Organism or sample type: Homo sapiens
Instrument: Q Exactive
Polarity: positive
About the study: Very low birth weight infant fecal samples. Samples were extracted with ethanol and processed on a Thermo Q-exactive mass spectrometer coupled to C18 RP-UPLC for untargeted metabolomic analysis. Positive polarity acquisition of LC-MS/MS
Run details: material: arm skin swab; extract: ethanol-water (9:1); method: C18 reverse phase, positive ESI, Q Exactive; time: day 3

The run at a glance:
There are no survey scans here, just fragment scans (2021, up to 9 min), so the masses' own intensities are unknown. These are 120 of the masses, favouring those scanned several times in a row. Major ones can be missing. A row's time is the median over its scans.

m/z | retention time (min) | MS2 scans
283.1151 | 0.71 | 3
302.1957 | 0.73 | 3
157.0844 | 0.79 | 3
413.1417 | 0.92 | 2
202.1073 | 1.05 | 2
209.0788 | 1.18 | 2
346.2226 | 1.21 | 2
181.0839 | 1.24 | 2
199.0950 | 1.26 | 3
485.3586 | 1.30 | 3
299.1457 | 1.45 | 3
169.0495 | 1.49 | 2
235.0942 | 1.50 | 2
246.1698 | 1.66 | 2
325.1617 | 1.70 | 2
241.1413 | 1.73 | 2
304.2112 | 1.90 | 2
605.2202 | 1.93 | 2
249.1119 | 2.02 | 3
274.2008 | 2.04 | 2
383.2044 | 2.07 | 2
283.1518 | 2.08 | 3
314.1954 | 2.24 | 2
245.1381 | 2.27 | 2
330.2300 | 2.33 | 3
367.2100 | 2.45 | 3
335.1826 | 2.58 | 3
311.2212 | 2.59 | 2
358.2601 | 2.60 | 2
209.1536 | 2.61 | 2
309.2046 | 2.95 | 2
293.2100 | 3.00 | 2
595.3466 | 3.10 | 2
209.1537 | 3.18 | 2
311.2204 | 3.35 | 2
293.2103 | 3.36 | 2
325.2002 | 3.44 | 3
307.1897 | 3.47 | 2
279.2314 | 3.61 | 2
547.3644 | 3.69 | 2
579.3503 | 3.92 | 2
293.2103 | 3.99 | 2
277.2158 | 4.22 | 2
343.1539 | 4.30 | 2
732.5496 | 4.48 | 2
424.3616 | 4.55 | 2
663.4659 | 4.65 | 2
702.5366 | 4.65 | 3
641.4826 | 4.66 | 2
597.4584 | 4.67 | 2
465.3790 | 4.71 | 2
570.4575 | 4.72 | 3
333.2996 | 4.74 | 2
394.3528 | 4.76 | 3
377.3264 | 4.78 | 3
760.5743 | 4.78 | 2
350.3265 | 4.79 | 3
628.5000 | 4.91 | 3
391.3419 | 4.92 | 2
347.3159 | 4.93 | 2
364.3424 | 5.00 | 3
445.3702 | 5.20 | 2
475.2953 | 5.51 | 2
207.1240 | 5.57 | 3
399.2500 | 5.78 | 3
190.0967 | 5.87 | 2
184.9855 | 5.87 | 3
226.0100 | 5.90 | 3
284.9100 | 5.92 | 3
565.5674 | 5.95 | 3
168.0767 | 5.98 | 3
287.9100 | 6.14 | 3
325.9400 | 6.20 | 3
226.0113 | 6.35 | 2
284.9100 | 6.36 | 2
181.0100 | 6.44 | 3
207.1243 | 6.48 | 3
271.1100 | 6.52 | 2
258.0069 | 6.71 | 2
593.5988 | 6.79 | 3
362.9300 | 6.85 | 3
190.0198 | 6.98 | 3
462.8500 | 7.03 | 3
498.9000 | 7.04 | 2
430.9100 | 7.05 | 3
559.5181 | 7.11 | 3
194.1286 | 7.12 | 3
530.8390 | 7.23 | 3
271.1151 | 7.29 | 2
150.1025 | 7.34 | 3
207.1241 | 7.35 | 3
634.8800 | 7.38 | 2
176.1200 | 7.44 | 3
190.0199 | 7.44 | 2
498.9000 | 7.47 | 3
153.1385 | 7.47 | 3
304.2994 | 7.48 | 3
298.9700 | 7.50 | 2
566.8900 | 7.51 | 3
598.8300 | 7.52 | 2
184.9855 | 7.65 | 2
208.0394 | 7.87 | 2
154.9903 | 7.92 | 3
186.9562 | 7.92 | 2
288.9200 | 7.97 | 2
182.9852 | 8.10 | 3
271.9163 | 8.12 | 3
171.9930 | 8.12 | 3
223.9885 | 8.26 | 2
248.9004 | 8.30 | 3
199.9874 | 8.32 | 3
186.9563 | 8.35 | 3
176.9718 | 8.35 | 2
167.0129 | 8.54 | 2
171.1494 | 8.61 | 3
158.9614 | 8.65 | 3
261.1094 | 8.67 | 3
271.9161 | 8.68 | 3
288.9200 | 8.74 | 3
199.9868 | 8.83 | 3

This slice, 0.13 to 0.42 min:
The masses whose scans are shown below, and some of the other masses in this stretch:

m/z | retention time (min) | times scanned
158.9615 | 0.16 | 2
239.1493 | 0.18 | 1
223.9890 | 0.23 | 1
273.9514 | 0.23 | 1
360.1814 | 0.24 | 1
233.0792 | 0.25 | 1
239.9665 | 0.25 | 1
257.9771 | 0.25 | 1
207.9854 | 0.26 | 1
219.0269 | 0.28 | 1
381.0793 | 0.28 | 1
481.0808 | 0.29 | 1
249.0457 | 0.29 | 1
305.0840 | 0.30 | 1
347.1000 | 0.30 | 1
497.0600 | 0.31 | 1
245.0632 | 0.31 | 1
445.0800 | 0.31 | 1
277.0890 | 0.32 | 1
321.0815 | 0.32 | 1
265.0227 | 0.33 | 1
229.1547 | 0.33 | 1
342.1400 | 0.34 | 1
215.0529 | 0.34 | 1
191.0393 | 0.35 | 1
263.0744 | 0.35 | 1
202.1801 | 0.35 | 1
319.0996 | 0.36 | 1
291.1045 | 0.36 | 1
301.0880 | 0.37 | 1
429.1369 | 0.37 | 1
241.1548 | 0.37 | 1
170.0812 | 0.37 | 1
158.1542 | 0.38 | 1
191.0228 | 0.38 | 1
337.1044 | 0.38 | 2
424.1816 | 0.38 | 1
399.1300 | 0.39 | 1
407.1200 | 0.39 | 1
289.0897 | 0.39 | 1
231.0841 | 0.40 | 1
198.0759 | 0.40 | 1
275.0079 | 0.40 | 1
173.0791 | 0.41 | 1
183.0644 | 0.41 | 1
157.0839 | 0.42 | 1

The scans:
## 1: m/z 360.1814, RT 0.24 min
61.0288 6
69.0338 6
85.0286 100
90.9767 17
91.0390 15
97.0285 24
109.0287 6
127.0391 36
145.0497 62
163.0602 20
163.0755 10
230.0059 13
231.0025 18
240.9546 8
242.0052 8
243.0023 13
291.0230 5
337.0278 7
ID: Tentatively Di(propylene glycol) dibenzoate, CC(COCC(C)OC(=O)c1ccccc1)OC(=O)c1ccccc1 or a related isomer (C20H22O5, [M+NH4]+). Class: Benzene and substituted derivatives. A better scan would help confirm this.
Structure candidates for C20H22O5 [M+NH4]+, most likely first: Di(propylene glycol) dibenzoate, CC(COCC(C)OC(=O)c1ccccc1)OC(=O)c1ccccc1 0.29; 2-(2-benzoyloxypropoxy)propyl benzoate, CC(COC(=O)c1ccccc1)OCC(C)OC(=O)c1ccccc1 0.15; 2-(1-benzoyloxypropan-2-yloxy)propyl benzoate, CC(COC(=O)c1ccccc1)OC(C)COC(=O)c1ccccc1 0.08; 3-(3-benzoyloxypropoxy)propyl benzoate, O=C(OCCCOCCCOC(=O)c1ccccc1)c1ccccc1 0.04; not listed 0.44
Peak formulas, by exact mass: 163.0755: C10H11O2+; 163.0602: C6H11O5+; 145.0497: C6H9O4+; 127.0391: C6H7O3+; 109.0287: C6H5O2+; 97.0285: C5H5O2+; 91.0390: C3H7O3+; 85.0286: C4H5O2+; 69.0338: C4H5O+; 61.0288: C2H5O2+

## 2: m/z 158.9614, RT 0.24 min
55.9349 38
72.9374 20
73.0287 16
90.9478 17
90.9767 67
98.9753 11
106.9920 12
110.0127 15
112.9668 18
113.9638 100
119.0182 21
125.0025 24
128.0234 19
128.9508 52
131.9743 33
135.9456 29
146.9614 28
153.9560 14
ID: Reads as salt cluster ion.

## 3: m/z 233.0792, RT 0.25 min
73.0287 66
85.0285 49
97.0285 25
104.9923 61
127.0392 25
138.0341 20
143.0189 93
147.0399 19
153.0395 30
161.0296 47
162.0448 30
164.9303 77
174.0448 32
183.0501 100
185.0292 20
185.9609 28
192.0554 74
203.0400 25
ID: Low-mass fragments fit 85.0285 C4H5O2+, 73.0287 C3H5O2+.

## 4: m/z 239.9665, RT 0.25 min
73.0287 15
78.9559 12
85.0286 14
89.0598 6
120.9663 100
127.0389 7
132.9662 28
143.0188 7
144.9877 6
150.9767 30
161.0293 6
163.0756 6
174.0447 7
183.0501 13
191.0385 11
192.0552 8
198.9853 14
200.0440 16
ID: Unknown.

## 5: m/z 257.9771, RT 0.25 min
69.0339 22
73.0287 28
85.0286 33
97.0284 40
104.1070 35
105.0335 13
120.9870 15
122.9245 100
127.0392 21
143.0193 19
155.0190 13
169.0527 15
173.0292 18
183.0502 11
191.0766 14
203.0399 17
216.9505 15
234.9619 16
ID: Reads as inorganic or metal-containing ion. A better scan would help confirm this.

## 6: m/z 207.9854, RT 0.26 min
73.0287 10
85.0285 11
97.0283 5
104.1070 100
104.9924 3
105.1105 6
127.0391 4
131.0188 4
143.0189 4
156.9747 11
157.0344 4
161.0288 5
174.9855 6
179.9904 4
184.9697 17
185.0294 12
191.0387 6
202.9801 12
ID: Reads as inorganic or metal-containing ion. A better scan would help confirm this.

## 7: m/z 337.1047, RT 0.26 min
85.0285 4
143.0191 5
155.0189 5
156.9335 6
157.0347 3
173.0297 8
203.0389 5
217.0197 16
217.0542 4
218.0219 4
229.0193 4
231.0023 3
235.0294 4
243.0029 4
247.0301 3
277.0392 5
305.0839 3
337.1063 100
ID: Best ion formula, uncertain: C18H18NaO5+. A better scan would help confirm this.

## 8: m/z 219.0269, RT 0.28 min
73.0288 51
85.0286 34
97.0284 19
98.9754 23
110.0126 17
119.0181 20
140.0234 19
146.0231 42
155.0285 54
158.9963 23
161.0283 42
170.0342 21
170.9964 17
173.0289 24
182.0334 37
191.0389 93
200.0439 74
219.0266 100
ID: Best ion formula, uncertain: C6H12KO6+. A better scan would help confirm this. Some main peaks are unassigned, so the spectrum may be mixed.

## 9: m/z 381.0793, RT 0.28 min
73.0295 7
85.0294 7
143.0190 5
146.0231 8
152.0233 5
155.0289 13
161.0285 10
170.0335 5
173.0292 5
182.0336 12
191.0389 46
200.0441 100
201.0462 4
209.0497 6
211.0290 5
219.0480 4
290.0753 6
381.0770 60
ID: Best ion formula, uncertain: C15H18NaO10+. A better scan would help confirm this.
Peak formulas, by exact mass: 381.0770: C15H18NaO10+ (precursor); 219.0480: C6H12NaO7+; 200.0441: C10H9NaO3+•; 182.0336: C10H7NaO2+•; 85.0294: C4H5O2+; 73.0295: C3H5O2+

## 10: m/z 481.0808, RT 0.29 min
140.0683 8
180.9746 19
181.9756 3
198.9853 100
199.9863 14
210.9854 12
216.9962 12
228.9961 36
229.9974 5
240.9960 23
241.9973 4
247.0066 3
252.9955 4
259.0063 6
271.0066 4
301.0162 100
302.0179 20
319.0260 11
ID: Losses from the precursor: C6H10O5 to 319.0260, C6H12O6 to 301.0162.

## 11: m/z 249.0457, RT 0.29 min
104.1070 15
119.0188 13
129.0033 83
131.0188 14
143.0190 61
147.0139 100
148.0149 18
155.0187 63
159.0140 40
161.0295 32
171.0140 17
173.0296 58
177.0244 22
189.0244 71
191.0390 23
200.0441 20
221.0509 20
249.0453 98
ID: Candidate ion formulas, none certain: C6H9N4O7+ 0.25. Losses from the precursor: CO to 221.0509, C2H4O2 to 189.0244.

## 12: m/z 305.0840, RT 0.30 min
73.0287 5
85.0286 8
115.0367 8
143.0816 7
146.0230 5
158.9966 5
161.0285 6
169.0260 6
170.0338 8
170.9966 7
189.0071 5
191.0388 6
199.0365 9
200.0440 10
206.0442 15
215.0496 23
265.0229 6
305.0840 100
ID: Best ion formula, uncertain: C10H18NaO9+. A better scan would help confirm this.

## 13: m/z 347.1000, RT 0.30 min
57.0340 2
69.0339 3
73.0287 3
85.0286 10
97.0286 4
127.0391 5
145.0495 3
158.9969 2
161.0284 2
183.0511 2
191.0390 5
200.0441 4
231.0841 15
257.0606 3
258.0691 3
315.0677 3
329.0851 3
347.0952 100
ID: Low-mass fragments fit 85.0286 C4H5O2+, 73.0287 C3H5O2+, 57.0340 C3H5O+.

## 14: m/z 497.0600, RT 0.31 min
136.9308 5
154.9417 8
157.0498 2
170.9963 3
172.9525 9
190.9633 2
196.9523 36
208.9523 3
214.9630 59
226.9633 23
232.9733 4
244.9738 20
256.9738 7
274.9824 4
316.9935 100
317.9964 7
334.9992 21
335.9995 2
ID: Reads as inorganic or metal-containing ion.

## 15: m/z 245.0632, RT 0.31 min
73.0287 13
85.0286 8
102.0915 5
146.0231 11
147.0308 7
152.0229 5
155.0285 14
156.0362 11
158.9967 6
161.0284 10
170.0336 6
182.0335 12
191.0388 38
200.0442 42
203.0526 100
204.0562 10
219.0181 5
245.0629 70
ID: Best ion formula, uncertain: C8H14NaO7+. A better scan would help confirm this.

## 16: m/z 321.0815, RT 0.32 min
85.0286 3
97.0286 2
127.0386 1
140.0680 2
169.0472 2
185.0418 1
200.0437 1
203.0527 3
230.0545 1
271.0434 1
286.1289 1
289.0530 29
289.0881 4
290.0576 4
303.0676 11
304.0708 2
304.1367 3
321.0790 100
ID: C10H18NaO10+; most likely C10H18O10 as [M+Na]+. No structure assigned.
Structure candidates for C10H18O10 [M+Na]+, most likely first: COC1(C(=O)O)OC(C(O)C(O)CO)C(O)C(O)C1O (in silico) 0.10; not listed 0.90
Peak formulas, by exact mass: 321.0790: C10H18NaO10+ (precursor); 303.0676: C10H16NaO9+; 289.0530: C9H14NaO9+; 203.0527: C6H12NaO6+; 169.0472: C6H10NaO4+; 127.0386: C6H7O3+; 97.0286: C5H5O2+; 85.0286: C4H5O2+

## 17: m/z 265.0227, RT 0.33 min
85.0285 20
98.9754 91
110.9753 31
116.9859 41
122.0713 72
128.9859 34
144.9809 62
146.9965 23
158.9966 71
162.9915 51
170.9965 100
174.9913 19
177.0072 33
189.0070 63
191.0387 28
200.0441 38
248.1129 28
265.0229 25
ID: Probably not a sample metabolite as such: calcium adduct ion, CaC7H13O8+. A better scan would help confirm this.

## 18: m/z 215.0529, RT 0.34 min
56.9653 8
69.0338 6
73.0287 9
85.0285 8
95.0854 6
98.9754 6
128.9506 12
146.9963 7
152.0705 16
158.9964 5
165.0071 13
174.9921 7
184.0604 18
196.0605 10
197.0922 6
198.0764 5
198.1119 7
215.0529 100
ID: Low-mass fragments fit 85.0285 C4H5O2+, 73.0287 C3H5O2+.

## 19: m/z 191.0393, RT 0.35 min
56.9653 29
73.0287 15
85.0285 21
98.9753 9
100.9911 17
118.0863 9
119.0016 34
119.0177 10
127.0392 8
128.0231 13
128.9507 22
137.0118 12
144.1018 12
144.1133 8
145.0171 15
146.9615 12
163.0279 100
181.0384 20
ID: Low-mass fragments fit 85.0285 C4H5O2+, 73.0287 C3H5O2+.

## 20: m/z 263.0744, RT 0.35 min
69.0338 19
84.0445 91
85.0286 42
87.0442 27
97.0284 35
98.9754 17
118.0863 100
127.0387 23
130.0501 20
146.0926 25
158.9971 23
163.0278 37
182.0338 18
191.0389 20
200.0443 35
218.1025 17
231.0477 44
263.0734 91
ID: Losses from the precursor: CH4O to 231.0477. Low-mass fragments fit 130.0501 C5H8NO3+, 87.0442 C4H7O2+, 85.0286 C4H5O2+, 84.0445 C4H6NO+.

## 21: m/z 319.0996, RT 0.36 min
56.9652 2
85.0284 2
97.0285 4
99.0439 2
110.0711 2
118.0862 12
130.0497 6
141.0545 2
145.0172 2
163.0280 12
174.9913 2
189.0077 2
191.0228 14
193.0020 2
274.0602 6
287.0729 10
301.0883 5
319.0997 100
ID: Reads as metal adduct ion.

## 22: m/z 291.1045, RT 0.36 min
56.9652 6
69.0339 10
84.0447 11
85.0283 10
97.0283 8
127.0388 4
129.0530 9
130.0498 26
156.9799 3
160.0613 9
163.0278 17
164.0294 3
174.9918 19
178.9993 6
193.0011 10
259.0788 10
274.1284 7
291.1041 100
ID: Losses from the precursor: CH4O to 259.0788, C6H10O5 to 129.0530. Low-mass fragments fit 130.0498 C5H8NO3+, 85.0283 C4H5O2+, 84.0447 C4H6NO+, 69.0339 C4H5O+.

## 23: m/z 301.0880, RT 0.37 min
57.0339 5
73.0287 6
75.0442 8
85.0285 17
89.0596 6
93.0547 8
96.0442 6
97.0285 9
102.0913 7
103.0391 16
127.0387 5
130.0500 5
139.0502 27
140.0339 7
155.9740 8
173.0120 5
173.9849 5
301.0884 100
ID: Ion formula C11H18NaO8+; adduct and structure open. A better scan would help confirm this.

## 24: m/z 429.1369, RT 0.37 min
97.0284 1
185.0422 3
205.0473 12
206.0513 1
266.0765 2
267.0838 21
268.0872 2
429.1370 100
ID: Tentatively COc1cc(C(O)C(O)CO)cc(OC)c1OC1OC(CO)C(O)C(O)C1O or a related isomer (C17H26O11, [M+Na]+). Class: Organooxygen compounds.
Peak formulas, by exact mass: 429.1370: C17H26NaO11+ (precursor); 267.0838: C11H16NaO6+; 205.0473: C9H10NaO4+; 185.0422: C6H10NaO5+

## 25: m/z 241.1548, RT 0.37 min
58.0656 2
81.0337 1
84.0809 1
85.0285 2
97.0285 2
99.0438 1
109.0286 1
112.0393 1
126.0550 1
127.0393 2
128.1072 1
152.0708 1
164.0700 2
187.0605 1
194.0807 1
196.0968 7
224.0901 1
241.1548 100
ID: Best ion formula, uncertain: C12H21N2O3+.
Peak formulas, by exact mass: 241.1548: C12H21N2O3+ (precursor); 196.0968: C10H14NO3+; 164.0700: C9H10NO2+; 152.0708: C8H10NO2+; 128.1072: C7H14NO+; 127.0393: C6H7O3+; 126.0550: C6H8NO2+; 112.0393: C5H6NO2+; 109.0286: C6H5O2+; 99.0438: C5H7O2+; 97.0285: C5H5O2+; 85.0285: C4H5O2+; 84.0809: C5H10N+; 81.0337: C5H5O+; 58.0656: C3H8N+

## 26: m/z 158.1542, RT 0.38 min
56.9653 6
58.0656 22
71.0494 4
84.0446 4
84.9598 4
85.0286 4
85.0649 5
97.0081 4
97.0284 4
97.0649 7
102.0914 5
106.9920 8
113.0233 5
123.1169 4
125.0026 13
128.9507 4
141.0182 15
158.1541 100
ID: C9H20NO+; most likely C9H19NO as [M+H]+. No structure assigned.

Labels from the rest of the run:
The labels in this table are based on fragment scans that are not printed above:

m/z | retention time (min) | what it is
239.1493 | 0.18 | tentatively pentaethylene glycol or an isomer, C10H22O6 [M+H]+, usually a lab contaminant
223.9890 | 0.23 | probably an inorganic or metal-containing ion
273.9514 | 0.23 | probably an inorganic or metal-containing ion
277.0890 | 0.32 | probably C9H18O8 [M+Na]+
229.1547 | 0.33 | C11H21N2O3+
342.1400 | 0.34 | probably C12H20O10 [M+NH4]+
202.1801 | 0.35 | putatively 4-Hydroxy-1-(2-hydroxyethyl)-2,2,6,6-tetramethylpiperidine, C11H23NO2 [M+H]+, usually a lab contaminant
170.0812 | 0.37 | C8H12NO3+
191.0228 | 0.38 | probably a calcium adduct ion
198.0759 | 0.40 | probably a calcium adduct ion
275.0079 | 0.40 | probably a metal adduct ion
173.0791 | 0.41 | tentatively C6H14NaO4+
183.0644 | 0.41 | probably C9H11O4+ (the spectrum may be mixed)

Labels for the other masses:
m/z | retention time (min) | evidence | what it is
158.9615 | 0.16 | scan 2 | probably a salt cluster ion
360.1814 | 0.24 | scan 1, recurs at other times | tentatively Di(propylene glycol) dibenzoate or an isomer, C20H22O5 [M+NH4]+, usually a lab contaminant (perhaps background, or a peak's tail)
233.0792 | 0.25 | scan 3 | unlabelled
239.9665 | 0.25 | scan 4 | unlabelled
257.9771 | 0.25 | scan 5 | probably an inorganic or metal-containing ion
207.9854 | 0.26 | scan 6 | probably an inorganic or metal-containing ion
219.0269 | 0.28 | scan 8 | tentatively C6H12KO6+ (the spectrum may be mixed)
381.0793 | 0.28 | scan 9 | tentatively C15H18NaO10+
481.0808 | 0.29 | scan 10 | unlabelled
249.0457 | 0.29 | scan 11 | unlabelled
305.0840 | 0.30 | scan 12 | tentatively C10H18NaO9+
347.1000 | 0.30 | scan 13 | unlabelled
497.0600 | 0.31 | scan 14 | probably an inorganic or metal-containing ion
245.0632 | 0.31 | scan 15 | tentatively C8H14NaO7+
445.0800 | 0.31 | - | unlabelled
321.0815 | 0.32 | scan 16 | probably C10H18O10 [M+Na]+
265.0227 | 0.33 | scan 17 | probably a calcium adduct ion
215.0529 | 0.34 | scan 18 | unlabelled
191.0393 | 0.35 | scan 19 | unlabelled
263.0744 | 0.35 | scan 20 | unlabelled
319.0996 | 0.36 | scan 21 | probably a metal adduct ion
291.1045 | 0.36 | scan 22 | unlabelled
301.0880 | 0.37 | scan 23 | probably C11H18NaO8+
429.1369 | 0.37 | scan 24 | tentatively COc1cc(C(O)C(O)CO)cc(OC)c1OC1OC(CO)C(O)C(O)C1O or an isomer, C17H26O11 [M+Na]+
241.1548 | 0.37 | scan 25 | tentatively C12H21N2O3+
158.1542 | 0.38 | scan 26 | probably C9H19NO [M+H]+
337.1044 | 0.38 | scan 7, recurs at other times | tentatively C18H18NaO5+ (perhaps background, or a peak's tail)
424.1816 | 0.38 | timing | probably [M+NH4]+ of the molecule that gives 429.1369 (C17H26O11)
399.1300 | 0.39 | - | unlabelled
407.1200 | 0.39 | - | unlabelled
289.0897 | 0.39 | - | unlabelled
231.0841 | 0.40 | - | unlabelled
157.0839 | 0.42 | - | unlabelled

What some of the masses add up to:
- At 0.37 min, 2 masses probably come from one molecule, tentatively COc1cc(C(O)C(O)CO)cc(OC)c1OC1OC(CO)C(O)C(O)C1O or an isomer (C17H26O11): 429.1369 [M+Na]+ and 424.1816 [M+NH4]+.